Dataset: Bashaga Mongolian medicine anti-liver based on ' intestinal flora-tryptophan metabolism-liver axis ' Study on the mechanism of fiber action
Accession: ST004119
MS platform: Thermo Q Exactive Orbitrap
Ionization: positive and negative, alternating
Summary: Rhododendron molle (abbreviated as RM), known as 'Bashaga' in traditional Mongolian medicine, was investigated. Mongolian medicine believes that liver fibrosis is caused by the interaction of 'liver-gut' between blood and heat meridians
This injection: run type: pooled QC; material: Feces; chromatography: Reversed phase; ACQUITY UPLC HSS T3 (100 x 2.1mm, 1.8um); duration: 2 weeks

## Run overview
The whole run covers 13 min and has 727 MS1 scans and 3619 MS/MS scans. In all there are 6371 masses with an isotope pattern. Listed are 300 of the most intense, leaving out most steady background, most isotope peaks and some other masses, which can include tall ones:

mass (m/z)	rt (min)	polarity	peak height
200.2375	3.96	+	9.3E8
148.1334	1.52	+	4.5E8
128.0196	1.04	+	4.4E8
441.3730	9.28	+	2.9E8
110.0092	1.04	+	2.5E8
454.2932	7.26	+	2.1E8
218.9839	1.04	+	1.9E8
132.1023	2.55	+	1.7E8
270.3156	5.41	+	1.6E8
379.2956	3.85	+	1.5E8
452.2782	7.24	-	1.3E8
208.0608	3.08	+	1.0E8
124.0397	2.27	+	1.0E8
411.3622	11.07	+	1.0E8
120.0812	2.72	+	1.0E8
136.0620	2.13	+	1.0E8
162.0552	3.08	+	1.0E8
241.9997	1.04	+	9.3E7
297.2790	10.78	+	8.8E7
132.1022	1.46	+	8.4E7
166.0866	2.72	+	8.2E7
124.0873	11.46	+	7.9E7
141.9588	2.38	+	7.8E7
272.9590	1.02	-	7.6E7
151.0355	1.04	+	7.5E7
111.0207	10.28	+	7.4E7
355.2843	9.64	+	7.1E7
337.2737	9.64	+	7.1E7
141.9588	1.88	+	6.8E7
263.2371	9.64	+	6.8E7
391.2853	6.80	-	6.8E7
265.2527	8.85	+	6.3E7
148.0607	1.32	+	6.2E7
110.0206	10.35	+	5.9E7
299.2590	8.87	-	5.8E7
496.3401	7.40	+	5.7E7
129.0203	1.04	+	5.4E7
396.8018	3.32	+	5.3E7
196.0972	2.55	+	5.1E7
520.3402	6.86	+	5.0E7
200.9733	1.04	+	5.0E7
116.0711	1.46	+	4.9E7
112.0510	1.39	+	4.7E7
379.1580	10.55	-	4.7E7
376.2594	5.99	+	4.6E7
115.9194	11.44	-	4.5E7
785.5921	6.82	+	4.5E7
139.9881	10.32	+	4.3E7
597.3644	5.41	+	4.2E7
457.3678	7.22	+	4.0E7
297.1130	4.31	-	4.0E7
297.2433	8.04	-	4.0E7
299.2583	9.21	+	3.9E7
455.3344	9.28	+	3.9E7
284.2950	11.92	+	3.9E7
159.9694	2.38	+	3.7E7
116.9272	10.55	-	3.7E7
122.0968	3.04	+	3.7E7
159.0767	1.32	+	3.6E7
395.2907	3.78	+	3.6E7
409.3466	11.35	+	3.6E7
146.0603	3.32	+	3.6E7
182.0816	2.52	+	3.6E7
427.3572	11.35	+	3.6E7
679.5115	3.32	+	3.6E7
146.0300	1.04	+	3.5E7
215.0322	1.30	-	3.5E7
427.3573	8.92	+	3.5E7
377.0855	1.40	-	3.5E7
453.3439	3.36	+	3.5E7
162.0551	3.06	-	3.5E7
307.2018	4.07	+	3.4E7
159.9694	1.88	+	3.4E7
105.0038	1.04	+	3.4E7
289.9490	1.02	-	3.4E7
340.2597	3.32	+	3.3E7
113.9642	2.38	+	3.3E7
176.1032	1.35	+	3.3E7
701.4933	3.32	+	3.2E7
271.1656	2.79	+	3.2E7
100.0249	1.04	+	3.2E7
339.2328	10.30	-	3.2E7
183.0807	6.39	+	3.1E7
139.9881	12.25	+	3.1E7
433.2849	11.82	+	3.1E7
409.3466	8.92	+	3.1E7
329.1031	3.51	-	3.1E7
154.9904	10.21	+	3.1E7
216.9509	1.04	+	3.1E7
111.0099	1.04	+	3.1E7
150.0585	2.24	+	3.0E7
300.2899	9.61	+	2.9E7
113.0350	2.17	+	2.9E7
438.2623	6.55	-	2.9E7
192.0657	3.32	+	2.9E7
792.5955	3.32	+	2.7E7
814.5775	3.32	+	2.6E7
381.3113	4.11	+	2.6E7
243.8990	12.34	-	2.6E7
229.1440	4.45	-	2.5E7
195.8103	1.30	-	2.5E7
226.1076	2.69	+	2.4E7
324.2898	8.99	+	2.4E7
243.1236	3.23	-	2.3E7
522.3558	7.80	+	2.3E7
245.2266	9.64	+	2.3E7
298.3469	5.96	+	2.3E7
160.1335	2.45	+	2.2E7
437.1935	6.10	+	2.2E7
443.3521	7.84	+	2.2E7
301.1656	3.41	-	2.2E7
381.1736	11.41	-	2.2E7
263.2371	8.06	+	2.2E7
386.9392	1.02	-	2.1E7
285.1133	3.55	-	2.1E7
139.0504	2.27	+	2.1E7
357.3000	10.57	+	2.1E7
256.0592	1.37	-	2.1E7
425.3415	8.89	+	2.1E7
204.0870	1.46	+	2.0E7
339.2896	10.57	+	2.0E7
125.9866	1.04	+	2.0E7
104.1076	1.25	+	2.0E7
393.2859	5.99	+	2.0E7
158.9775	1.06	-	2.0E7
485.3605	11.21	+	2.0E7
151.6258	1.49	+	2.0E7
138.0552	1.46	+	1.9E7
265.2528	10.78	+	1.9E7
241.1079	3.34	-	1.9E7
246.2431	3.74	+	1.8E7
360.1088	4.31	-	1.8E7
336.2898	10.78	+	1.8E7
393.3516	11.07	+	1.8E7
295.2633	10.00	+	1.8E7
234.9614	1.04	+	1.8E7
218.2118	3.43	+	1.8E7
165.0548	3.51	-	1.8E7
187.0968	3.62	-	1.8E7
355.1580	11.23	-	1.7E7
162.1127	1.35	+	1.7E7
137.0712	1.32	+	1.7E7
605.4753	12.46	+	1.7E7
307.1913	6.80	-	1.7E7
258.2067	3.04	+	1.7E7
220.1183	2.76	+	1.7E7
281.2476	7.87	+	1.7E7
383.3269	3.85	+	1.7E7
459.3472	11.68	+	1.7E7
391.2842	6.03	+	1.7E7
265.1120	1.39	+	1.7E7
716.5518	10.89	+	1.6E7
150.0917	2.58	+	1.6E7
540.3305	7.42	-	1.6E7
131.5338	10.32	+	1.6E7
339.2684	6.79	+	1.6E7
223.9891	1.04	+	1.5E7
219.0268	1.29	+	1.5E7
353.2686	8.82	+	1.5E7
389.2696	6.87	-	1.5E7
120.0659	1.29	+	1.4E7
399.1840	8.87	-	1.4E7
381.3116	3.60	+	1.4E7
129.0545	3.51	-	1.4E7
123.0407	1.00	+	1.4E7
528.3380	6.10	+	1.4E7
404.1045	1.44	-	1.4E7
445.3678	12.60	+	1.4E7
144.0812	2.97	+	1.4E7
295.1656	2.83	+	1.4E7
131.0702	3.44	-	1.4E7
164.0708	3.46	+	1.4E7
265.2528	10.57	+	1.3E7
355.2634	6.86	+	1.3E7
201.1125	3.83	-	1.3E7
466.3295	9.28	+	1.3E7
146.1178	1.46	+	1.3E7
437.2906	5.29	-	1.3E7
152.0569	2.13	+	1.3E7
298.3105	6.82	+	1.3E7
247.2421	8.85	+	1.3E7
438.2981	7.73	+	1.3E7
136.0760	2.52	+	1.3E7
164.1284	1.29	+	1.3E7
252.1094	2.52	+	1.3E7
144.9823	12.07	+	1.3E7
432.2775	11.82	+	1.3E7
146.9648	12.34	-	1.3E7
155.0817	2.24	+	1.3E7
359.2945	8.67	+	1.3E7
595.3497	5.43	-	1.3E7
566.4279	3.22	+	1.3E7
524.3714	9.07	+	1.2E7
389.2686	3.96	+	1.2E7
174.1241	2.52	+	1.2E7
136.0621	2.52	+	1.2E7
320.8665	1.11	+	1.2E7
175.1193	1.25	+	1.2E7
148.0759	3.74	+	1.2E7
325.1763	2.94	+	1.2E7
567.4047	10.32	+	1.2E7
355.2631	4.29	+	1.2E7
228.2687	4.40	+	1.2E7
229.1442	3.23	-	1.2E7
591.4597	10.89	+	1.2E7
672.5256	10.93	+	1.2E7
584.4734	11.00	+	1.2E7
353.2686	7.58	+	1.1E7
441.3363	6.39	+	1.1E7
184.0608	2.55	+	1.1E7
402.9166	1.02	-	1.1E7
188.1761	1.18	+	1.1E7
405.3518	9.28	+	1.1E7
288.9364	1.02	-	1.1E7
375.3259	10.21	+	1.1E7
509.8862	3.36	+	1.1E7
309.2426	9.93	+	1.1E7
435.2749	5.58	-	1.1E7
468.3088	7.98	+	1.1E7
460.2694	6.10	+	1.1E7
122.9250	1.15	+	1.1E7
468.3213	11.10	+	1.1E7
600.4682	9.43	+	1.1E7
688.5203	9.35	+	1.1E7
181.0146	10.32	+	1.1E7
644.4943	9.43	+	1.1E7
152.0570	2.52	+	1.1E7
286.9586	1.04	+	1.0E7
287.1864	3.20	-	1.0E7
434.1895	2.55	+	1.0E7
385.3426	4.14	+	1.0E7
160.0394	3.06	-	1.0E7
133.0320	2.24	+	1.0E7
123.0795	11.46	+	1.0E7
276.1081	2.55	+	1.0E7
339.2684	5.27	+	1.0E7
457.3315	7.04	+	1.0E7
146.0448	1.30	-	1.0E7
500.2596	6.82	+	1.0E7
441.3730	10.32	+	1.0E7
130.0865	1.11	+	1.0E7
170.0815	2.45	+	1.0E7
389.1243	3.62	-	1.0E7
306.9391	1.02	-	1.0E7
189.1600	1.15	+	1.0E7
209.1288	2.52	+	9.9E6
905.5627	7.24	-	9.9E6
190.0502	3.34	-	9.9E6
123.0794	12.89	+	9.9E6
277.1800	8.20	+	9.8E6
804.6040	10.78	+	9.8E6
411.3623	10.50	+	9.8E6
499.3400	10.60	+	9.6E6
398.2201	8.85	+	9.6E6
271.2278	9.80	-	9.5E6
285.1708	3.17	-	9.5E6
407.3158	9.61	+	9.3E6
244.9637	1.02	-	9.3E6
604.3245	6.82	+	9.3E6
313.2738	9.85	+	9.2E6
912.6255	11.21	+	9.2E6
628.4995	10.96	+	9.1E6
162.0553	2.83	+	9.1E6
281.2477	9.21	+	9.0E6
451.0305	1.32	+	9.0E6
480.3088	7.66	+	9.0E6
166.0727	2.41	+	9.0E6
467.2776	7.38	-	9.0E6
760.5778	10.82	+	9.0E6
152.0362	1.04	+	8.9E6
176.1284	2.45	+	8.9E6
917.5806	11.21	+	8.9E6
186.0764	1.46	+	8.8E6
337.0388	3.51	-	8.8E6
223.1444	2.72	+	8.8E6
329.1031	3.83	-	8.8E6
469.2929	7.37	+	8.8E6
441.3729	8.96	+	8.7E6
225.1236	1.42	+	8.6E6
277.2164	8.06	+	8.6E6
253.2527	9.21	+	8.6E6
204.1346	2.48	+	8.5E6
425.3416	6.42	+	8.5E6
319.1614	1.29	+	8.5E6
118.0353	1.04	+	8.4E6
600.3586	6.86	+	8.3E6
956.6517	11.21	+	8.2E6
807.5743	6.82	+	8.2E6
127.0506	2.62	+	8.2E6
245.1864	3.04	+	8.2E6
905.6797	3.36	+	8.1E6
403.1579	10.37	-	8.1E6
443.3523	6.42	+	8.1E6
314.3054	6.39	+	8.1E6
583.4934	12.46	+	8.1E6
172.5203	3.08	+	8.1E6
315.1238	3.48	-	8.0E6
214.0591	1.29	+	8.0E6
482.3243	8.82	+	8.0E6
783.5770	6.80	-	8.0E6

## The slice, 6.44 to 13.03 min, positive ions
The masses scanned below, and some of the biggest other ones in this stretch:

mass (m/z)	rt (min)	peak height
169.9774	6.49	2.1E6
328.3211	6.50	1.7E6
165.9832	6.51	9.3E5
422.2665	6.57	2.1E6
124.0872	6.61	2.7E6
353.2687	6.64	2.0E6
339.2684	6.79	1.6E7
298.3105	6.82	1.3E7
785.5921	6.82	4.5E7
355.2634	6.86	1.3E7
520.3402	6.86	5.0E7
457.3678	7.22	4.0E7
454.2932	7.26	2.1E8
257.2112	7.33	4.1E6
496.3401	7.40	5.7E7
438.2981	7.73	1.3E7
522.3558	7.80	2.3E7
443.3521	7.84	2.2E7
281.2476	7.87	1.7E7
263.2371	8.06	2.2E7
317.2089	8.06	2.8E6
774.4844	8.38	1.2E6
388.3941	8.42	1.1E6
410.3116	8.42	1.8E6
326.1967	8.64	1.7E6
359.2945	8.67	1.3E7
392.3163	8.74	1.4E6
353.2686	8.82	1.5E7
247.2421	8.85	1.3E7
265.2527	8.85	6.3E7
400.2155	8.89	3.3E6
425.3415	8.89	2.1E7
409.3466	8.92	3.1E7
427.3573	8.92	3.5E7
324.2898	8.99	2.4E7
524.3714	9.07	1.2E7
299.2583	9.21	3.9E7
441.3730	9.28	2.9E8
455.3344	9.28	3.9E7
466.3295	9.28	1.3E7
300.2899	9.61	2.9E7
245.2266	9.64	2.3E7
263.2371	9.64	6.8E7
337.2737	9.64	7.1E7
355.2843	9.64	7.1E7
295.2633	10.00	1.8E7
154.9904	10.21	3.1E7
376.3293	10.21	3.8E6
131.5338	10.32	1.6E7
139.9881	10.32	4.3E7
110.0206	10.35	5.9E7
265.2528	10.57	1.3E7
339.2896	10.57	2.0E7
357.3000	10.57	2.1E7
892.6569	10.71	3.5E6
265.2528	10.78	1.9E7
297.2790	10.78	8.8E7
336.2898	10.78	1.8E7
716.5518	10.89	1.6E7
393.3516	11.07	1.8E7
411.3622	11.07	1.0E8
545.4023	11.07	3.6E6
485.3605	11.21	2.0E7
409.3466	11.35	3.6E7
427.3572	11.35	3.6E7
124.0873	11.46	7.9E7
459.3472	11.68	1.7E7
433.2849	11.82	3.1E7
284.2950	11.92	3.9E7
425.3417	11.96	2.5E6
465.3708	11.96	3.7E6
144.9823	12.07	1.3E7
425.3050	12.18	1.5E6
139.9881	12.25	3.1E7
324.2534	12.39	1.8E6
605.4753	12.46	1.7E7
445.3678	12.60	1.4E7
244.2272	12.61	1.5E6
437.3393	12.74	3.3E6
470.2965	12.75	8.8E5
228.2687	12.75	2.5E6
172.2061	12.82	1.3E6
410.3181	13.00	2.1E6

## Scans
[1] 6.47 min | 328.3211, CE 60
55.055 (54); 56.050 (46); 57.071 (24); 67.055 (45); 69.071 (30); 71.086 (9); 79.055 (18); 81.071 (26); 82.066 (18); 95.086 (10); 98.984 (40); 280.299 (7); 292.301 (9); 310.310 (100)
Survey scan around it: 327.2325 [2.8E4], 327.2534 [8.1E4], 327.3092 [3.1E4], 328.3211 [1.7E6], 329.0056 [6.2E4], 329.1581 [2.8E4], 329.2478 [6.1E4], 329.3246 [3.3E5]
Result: C20H42NO2+; most likely C20H41NO2 as [M+H]+. No structure assigned. (p = 0.92). Likely class: Organooxygen compounds.
Annotated peaks:
- 55.055 = C4H7+
- 56.050 = C3H6N+
- 57.071 = C4H9+
- 67.055 = C5H7+
- 69.071 = C5H9+
- 71.086 = C5H11+
- 79.055 = C6H7+
- 81.071 = C6H9+
- 82.066 = C5H8N+
- 95.086 = C7H11+
- 292.301 = C20H38N+ (loss of 2 H2O)

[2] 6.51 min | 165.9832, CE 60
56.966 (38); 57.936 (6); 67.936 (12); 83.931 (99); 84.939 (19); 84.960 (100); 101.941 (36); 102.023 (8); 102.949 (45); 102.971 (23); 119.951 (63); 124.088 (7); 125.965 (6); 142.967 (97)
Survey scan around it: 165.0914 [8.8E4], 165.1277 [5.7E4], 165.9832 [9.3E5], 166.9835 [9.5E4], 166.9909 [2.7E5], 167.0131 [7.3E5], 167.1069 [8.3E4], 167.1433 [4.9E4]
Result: Likely inorganic or metal-containing ion. (p = 0.80)

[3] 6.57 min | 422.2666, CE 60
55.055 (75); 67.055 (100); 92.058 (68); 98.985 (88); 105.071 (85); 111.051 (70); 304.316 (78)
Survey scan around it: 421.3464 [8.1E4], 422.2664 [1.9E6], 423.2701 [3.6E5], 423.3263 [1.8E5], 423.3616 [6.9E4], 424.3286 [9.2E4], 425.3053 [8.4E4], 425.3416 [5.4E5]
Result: Ion formula probably C20H41NO6P+. (p = 0.71).
Chance of each structure:
- tributyl-(3-phosphonooxy-5-prop-2-enoyloxypentyl)azanium, C=CC(=O)OCCC(CC[N+](CCCC)(CCCC)CCCC)OP(=O)(O)O as [M]+ (0.10)
- CCC(C)COP(=O)(OCC(C)CC)OC1=CCC(C)(C2OCCO2)CC1 as [M+NH4]+ (0.03)
- not listed (0.87)
Annotated peaks:
- 55.055 = C4H7+
- 67.055 = C5H7+
- 98.985 = H4O4P+
- 105.071 = C8H9+

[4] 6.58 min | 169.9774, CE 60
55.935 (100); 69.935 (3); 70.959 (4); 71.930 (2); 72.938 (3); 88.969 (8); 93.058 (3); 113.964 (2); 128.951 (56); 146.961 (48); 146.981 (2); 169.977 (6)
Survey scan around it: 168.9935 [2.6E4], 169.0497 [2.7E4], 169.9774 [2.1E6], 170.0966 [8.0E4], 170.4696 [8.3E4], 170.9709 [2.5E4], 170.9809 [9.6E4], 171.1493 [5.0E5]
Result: Likely inorganic or metal-containing ion. (p = 0.80)

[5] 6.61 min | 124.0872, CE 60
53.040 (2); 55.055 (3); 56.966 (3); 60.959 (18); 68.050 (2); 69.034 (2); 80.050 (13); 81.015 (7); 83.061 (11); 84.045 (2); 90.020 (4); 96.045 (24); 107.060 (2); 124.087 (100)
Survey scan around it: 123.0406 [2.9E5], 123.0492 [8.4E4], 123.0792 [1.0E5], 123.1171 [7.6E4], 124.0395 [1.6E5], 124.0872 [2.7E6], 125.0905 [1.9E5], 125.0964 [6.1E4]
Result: Ion formula probably C6H10N3+. The call may need more than this one scan.

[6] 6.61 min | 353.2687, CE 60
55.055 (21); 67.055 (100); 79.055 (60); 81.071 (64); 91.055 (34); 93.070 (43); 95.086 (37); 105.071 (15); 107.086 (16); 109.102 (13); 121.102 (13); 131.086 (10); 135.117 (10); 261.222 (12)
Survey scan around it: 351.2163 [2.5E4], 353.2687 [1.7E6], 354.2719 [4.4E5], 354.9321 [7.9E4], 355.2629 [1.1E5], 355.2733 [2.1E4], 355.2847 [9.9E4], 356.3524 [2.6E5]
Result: Probably MG 18:3, C21H36O4, as [M+H]+. (p = 0.77).
Annotated peaks:
- 55.055 = C4H7+
- 67.055 = C5H7+
- 79.055 = C6H7+
- 81.071 = C6H9+
- 91.055 = C7H7+
- 93.070 = C7H9+
- 95.086 = C7H11+
- 105.071 = C8H9+
- 107.086 = C8H11+
- 109.102 = C8H13+
- 121.102 = C9H13+
- 131.086 = C10H11+
- 135.117 = C10H15+

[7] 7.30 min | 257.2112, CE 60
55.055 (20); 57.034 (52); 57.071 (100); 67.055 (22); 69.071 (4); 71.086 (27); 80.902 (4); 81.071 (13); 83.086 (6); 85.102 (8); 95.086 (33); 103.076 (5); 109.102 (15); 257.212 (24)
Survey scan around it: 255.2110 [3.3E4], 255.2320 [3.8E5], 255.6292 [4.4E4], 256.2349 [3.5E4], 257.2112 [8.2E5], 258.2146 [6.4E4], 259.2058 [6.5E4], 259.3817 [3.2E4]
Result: [M+H-H2O]+ of MG 12:0, C15H30O4; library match, given at the level the spectrum supports. (monoacylglycerol).
Annotated peaks:
- 55.055 = C4H7+
- 57.034 = C3H5O+
- 57.071 = C4H9+
- 67.055 = C5H7+ (loss of C10H22O3)
- 69.071 = C5H9+ (loss of C10H20O3)
- 71.086 = C5H11+ (loss of C10H18O3)
- 81.071 = C6H9+ (loss of C9H20O3)
- 83.086 = C6H11+ (loss of C9H18O3)
- 85.102 = C6H13+ (loss of C9H16O3)
- 95.086 = C7H11+ (loss of C8H18O3)
- 103.076 = C5H11O2+ (loss of C10H18O)
- 109.102 = C8H13+ (loss of C7H16O3)
- 257.212 = C15H29O3+ precursor

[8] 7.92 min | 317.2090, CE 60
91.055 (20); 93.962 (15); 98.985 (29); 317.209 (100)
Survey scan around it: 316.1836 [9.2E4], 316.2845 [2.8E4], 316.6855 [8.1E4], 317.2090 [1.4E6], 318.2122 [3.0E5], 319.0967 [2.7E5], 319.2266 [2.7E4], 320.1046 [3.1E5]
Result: Ion formula C18H30NaO3+; adduct and structure open. Another ion of the same compound would help confirm this. (p = 0.98).
Annotated peaks:
- 91.055 = C7H7+
- 317.209 = C18H30NaO3+ precursor

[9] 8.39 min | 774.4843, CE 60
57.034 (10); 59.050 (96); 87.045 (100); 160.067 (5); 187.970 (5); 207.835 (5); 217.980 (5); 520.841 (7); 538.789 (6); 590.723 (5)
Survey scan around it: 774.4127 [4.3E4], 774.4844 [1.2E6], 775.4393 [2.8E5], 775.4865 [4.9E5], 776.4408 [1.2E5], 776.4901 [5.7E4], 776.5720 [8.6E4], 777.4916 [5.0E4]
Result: Fragments with one fitting formula: 87.045 C4H7O2+, 59.050 C3H7O+, 57.034 C3H5O+.

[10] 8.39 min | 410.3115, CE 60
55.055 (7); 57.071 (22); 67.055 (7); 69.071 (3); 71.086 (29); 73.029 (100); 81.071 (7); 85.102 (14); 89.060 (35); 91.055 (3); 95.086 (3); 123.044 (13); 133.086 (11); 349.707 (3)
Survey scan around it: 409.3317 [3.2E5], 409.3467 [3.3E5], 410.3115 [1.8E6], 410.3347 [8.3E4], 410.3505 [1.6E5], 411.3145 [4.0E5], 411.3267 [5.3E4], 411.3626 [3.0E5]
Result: Ion formula probably C20H44NO7+. (p = 0.64).
Annotated peaks:
- 55.055 = C4H7+
- 57.071 = C4H9+
- 67.055 = C5H7+
- 71.086 = C5H11+
- 73.029 = C3H5O2+
- 81.071 = C6H9+
- 85.102 = C6H13+
- 89.060 = C4H9O2+
- 123.044 = C7H7O2+
- 133.086 = C6H13O3+

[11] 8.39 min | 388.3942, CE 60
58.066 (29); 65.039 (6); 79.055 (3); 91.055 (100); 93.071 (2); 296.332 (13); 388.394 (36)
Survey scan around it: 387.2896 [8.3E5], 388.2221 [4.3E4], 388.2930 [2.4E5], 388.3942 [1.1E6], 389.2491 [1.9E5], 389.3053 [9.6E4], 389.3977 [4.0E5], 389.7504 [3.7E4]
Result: Ion formula C27H50N+; adduct and structure open. (p = 1.00). Likely class: Benzene and substituted derivatives.
Annotated peaks:
- 58.066 = C3H8N+
- 65.039 = C5H5+
- 91.055 = C7H7+
- 296.332 = C20H42N+ (loss of C7H8)
- 388.394 = C27H50N+ precursor

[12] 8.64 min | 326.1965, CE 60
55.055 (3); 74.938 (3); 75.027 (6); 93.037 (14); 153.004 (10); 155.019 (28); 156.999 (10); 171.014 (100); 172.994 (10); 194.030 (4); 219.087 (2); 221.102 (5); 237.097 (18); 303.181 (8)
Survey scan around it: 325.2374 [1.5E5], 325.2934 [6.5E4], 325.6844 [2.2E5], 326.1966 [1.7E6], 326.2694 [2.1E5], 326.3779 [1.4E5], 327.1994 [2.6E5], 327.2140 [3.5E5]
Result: Ion formula probably C17H28NO5+. The call may need more than this one scan. Much of the strong signal is not assigned to this ion.

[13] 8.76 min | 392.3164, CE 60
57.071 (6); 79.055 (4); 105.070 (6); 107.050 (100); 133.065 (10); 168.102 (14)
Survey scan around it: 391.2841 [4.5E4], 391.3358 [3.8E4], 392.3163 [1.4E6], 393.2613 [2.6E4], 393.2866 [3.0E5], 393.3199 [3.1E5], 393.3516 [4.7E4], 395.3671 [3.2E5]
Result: C24H42NO3+; most likely C24H41NO3 as [M+H]+. No structure assigned. (p = 0.97). Likely class: Benzene and substituted derivatives.
Chance of each structure for C24H41NO3 [M+H]+:
- CCCCCCCCCCCCCCC(=O)NC(CO)Cc1ccc(O)cc1 (in silico) (0.16)
- not listed (0.84)
Annotated peaks:
- 57.071 = C4H9+
- 79.055 = C6H7+
- 105.070 = C8H9+
- 107.050 = C7H7O+
- 133.065 = C9H9O+
- 168.102 = C9H14NO2+

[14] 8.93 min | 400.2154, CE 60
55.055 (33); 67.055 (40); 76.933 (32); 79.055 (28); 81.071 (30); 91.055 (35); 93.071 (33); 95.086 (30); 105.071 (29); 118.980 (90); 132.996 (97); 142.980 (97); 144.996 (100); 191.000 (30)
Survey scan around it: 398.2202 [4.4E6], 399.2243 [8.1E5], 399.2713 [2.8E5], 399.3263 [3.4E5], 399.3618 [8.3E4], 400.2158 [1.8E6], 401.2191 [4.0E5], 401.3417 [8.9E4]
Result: Ion formula probably C20H34NO5S+. (p = 0.76).
Annotated peaks:
- 55.055 = C4H7+
- 67.055 = C5H7+
- 79.055 = C6H7+
- 81.071 = C6H9+
- 91.055 = C7H7+
- 93.071 = C7H9+
- 95.086 = C7H11+
- 105.071 = C8H9+
- 118.980 = C3H3O3S+
- 132.996 = C4H5O3S+
- 142.980 = C5H3O3S+
- 144.996 = C5H5O3S+

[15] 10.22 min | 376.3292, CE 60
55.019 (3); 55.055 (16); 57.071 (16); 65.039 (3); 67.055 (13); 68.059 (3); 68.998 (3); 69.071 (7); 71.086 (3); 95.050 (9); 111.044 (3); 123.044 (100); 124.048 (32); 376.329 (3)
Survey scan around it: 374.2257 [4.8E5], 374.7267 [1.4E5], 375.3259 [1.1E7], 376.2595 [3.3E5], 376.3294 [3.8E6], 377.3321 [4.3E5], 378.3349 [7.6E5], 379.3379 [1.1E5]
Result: Ion formula C25H43O2+; adduct and structure open. What was isolated is the M+1 isotope of that ion. (p = 0.97)

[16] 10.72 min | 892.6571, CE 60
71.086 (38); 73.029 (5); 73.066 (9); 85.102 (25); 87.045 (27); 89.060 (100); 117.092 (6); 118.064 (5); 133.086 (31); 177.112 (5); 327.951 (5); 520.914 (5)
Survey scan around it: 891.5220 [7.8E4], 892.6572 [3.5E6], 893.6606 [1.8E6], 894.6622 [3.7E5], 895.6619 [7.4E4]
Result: C44H94NO16+; most likely C44H90O16 as [M+NH4]+. No structure assigned. (p = 0.91). Likely class: Organooxygen compounds.
Chance of each structure for C44H90O16 [M+NH4]+:
- CCCCCCCCCCCCCCOCCOCCOCCOCCOCCOCCOCCOCCOCCOCCOCCOCCOCCOCCOCCO (0.48)
- not listed (0.52)
Annotated peaks:
- 71.086 = C5H11+
- 73.029 = C3H5O2+
- 73.066 = C4H9O+
- 85.102 = C6H13+
- 87.045 = C4H7O2+
- 89.060 = C4H9O2+
- 117.092 = C6H13O2+
- 133.086 = C6H13O3+
- 177.112 = C8H17O4+

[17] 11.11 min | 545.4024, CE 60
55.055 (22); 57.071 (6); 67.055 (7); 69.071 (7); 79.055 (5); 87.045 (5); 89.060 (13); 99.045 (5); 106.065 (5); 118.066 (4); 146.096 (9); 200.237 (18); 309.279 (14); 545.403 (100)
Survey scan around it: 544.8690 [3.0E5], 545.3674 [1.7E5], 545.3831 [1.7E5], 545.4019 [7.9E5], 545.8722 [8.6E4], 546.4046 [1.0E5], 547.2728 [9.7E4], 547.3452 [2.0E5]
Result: C28H58NaO8+; most likely C28H58O8 as [M+Na]+. No structure assigned. (p = 0.92). Likely class: Organooxygen compounds. Another ion of the same compound would help confirm this.
Annotated peaks:
- 55.055 = C4H7+
- 57.071 = C4H9+
- 67.055 = C5H7+
- 69.071 = C5H9+
- 79.055 = C6H7+
- 87.045 = C4H7O2+
- 99.045 = C5H7O2+
- 545.403 = C28H58NaO8+ precursor

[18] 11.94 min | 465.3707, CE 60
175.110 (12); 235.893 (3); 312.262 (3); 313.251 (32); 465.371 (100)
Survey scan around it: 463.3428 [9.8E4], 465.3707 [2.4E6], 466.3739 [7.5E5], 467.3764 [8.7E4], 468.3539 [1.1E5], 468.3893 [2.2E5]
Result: Ion formula C30H50NaO2+; adduct and structure open. (p = 0.92).
Annotated peaks:
- 175.110 = C10H16NaO+
- 313.251 = C20H34NaO+ (loss of C10H16O)
- 465.371 = C30H50NaO2+ precursor

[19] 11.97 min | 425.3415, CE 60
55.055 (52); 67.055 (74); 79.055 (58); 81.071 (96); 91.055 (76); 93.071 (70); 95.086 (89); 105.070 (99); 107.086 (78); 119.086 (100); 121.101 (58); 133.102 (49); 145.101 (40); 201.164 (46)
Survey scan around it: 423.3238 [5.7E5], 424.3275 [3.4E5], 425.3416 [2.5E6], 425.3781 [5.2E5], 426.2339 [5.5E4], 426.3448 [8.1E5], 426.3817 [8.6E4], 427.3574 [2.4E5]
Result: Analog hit: Trametenolic acid | CC(C)=CCCC(C(=O)O)C1CCC2(C)C3=C(CCC12C)C1(C)CCC(O)C(C)(C)C1CC3 | [M+H-H2O]+ | delta -14.0157 | -CH2. (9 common, 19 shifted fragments) Ion formula C29H45O2+. The formula is firmer than the structure.
Annotated peaks:
- 55.055 = C4H7+
- 67.055 = C5H7+
- 79.055 = C6H7+
- 81.071 = C6H9+
- 91.055 = C7H7+
- 93.071 = C7H9+
- 95.086 = C7H11+
- 105.070 = C8H9+
- 107.086 = C8H11+
- 119.086 = C9H11+
- 121.101 = C9H13+
- 133.102 = C10H13+
- 145.101 = C11H13+
- 201.164 = C15H21+

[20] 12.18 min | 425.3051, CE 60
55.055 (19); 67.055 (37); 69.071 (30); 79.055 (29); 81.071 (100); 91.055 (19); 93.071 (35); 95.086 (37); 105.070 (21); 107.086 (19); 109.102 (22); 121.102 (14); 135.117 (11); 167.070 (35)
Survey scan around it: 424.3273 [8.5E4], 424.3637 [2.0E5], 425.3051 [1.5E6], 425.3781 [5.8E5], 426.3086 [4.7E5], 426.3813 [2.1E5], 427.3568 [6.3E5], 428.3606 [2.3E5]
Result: Ion formula probably C28H41O3+. (p = 0.80).
Annotated peaks:
- 55.055 = C4H7+
- 67.055 = C5H7+
- 69.071 = C5H9+
- 79.055 = C6H7+
- 81.071 = C6H9+
- 91.055 = C7H7+
- 93.071 = C7H9+
- 95.086 = C7H11+
- 105.070 = C8H9+
- 107.086 = C8H11+
- 109.102 = C8H13+
- 121.102 = C9H13+
- 135.117 = C10H15+
- 167.070 = C9H11O3+

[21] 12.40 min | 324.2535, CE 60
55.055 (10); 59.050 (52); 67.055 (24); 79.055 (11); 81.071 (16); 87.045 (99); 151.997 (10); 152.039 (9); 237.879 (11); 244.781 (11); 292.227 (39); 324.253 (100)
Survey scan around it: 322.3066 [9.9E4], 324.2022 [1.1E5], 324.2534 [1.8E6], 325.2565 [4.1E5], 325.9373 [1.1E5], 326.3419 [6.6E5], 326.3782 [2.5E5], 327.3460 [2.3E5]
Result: Fragments with one fitting formula: 87.045 C4H7O2+, 81.071 C6H9+, 79.055 C6H7+, 67.055 C5H7+, 59.050 C3H7O+.

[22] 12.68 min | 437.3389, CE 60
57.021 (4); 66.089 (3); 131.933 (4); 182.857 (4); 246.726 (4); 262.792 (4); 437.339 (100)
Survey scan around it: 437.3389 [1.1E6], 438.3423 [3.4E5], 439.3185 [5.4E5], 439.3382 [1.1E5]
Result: Ion formula C28H46NaO2+; adduct and structure open. Another ion of the same compound would help confirm this.

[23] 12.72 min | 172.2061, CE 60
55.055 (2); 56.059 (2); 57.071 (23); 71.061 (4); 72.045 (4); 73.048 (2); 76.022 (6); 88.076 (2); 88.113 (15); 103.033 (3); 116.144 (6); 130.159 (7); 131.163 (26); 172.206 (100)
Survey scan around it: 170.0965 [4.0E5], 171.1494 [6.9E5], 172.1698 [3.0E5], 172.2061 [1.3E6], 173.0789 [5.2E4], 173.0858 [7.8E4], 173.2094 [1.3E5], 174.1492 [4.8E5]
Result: C11H26N+; most likely C11H25N as [M+H]+. No structure assigned. (p = 0.98). Likely class: Organonitrogen compounds.
Chance of each structure for C11H25N [M+H]+:
- Iproheptine, CC(C)CCCC(C)NC(C)C (0.40)
- 3-methyl-N-pentan-2-ylpentan-2-amine, CCCC(C)NC(C)C(C)CC (0.05)
- undecan-1-amine, CCCCCCCCCCCN (0.03)
- not listed (0.52)
Annotated peaks:
- 55.055 = C4H7+
- 57.071 = C4H9+ (loss of C7H17N)
- 88.113 = C5H14N+ (loss of C6H12)
- 116.144 = C7H18N+ (loss of C4H8)
- 130.159 = C8H20N+ (loss of C3H6)
- 172.206 = C11H26N+ precursor

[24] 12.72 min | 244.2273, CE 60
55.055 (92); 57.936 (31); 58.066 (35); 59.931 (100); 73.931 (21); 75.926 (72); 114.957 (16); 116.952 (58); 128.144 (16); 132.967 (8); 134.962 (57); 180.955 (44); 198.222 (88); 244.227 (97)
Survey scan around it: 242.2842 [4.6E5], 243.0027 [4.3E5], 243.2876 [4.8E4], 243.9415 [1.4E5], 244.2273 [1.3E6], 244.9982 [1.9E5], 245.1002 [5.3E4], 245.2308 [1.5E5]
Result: C14H30NO2+; most likely C14H29NO2 as [M+H]+. No structure assigned. Much of the strong signal is not assigned to this ion.

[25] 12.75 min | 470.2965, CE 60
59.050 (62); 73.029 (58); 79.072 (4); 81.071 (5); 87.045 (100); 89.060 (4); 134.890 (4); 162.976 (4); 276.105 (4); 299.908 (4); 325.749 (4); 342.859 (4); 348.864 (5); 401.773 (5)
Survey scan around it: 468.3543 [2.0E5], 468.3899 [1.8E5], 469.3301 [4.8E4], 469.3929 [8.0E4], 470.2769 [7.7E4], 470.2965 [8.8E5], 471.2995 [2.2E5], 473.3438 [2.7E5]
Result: Ion formula probably C21H44NO10+. (p = 0.57).
Annotated peaks:
- 59.050 = C3H7O+
- 73.029 = C3H5O2+
- 81.071 = C6H9+
- 87.045 = C4H7O2+
- 89.060 = C4H9O2+

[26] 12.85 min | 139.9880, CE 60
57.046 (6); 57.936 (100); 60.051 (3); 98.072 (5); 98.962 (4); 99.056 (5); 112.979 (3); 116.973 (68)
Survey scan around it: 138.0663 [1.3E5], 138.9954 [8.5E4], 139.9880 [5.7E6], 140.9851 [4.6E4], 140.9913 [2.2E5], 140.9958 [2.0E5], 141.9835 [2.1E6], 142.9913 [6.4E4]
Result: Likely inorganic or metal-containing ion. (p = 0.80)

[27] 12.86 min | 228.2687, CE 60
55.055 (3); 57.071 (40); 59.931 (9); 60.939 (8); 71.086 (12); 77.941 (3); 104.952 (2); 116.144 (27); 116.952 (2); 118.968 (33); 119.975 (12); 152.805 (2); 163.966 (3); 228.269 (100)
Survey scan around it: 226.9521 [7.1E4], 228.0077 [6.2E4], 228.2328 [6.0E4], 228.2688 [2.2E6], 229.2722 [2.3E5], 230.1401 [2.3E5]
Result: Ion formula probably C15H34N+. (p = 0.81). Likely class: Organonitrogen compounds.
Annotated peaks:
- 55.055 = C4H7+
- 57.071 = C4H9+ (loss of C11H25N)
- 71.086 = C5H11+ (loss of C10H23N)
- 116.144 = C7H18N+ (loss of C8H16)
- 228.269 = C15H34N+ precursor

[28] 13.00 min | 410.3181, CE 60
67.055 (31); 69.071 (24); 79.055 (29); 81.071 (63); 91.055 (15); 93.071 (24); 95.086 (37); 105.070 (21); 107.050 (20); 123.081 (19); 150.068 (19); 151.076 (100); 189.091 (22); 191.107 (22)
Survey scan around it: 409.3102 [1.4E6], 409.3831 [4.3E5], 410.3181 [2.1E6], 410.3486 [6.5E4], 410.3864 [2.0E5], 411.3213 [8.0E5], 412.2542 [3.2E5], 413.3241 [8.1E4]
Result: Level 4: C28H42O2+.
Annotated peaks:
- 67.055 = C5H7+
- 69.071 = C5H9+
- 79.055 = C6H7+
- 81.071 = C6H9+
- 91.055 = C7H7+
- 93.071 = C7H9+
- 95.086 = C7H11+
- 105.070 = C8H9+
- 107.050 = C7H7O+
- 123.081 = C8H11O+
- 150.068 = C9H10O2+•
- 151.076 = C9H11O2+
- 189.091 = C12H13O2+
- 191.107 = C12H15O2+

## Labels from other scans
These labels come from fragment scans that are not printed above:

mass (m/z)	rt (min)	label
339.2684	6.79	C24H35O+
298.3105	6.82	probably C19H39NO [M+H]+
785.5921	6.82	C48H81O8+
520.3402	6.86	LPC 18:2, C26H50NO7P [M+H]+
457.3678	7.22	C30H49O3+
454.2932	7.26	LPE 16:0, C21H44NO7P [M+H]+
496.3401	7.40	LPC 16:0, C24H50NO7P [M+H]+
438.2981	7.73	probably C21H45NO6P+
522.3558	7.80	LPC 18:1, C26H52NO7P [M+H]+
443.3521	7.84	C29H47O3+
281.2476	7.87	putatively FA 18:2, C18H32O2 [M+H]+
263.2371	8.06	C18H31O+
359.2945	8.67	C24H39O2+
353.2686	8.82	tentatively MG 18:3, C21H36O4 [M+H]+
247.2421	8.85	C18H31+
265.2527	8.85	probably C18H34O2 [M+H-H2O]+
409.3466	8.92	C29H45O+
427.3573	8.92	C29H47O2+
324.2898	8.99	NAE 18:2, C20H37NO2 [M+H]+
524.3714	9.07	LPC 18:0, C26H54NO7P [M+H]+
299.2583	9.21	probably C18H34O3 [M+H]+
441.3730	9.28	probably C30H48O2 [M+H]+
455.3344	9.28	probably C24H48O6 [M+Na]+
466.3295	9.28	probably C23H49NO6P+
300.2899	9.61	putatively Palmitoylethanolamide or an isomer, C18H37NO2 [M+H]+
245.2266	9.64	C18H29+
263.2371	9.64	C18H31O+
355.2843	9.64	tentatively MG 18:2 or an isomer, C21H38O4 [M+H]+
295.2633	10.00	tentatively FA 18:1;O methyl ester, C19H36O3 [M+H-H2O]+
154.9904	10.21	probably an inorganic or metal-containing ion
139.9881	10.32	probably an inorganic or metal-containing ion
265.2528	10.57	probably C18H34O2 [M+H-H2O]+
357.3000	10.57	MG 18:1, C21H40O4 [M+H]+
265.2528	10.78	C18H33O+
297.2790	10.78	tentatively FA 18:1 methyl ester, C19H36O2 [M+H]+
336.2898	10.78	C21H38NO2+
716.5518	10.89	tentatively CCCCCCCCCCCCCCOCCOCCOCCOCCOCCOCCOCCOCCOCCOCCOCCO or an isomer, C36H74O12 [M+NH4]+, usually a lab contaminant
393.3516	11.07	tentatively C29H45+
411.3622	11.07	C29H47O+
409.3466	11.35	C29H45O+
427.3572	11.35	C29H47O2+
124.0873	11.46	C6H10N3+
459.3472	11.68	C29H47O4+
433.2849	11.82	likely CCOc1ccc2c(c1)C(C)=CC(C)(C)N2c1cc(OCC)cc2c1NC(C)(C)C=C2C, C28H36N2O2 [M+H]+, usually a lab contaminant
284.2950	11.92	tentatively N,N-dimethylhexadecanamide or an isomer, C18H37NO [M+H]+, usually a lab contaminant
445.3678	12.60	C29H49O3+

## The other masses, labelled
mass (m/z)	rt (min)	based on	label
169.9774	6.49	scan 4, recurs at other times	probably an inorganic or metal-containing ion (perhaps background, or a peak's tail)
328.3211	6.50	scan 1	probably C20H41NO2 [M+H]+
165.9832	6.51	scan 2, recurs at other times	probably an inorganic or metal-containing ion (perhaps background, or a peak's tail)
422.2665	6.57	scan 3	tentatively C20H41NO6P+
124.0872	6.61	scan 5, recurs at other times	tentatively C6H10N3+ (perhaps background, or a peak's tail)
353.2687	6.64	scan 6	likely MG 18:3, C21H36O4 [M+H]+
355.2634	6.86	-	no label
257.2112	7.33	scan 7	putatively MG 12:0, C15H30O4 [M+H-H2O]+
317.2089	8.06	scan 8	probably C18H30NaO3+
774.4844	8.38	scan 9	no label
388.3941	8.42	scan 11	C27H50N+
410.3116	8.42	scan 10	tentatively C20H44NO7+
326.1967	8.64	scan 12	tentatively C17H28NO5+ (the spectrum may be mixed)
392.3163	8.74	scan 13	probably C24H41NO3 [M+H]+
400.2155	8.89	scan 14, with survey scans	probably an isotope peak of 398.2201, and not the ion that its scan alone suggests
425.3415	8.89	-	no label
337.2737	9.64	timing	probably [M+H-H2O]+ of the molecule that gives 355.2843 (tentatively MG 18:2 or an isomer)
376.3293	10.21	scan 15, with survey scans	probably an isotope peak of 375.3259
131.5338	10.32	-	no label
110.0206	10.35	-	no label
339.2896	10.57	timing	probably [M+H-H2O]+ of the molecule that gives 357.3000 (MG 18:1)
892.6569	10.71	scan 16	probably C44H90O16 [M+NH4]+, in a PEG-type series, so probably a contaminant
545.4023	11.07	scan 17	probably C28H58O8 [M+Na]+, in a PEG-type series, so probably a contaminant
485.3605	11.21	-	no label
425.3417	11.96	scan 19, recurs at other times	C29H45O2+ (perhaps background, or a peak's tail)
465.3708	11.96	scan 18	C30H50NaO2+
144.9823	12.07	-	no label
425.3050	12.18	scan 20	tentatively C28H41O3+
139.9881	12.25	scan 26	probably an inorganic or metal-containing ion
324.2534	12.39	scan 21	no label
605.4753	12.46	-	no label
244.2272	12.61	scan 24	probably C14H29NO2 [M+H]+ (the spectrum may be mixed)
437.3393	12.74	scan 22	probably C28H46NaO2+
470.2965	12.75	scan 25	tentatively C21H44NO10+
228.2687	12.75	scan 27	tentatively C15H34N+
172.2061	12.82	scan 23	probably C11H25N [M+H]+
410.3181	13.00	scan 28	C28H42O2+

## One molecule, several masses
- At 9.64 min, 2 masses probably come from one molecule, tentatively MG 18:2 or an isomer (C21H38O4): 355.2843 [M+H]+ and 337.2737 [M+H-H2O]+.
- At 10.57 min, 2 masses probably come from one molecule, MG 18:1 (C21H40O4): 357.3000 [M+H]+ and 339.2896 [M+H-H2O]+.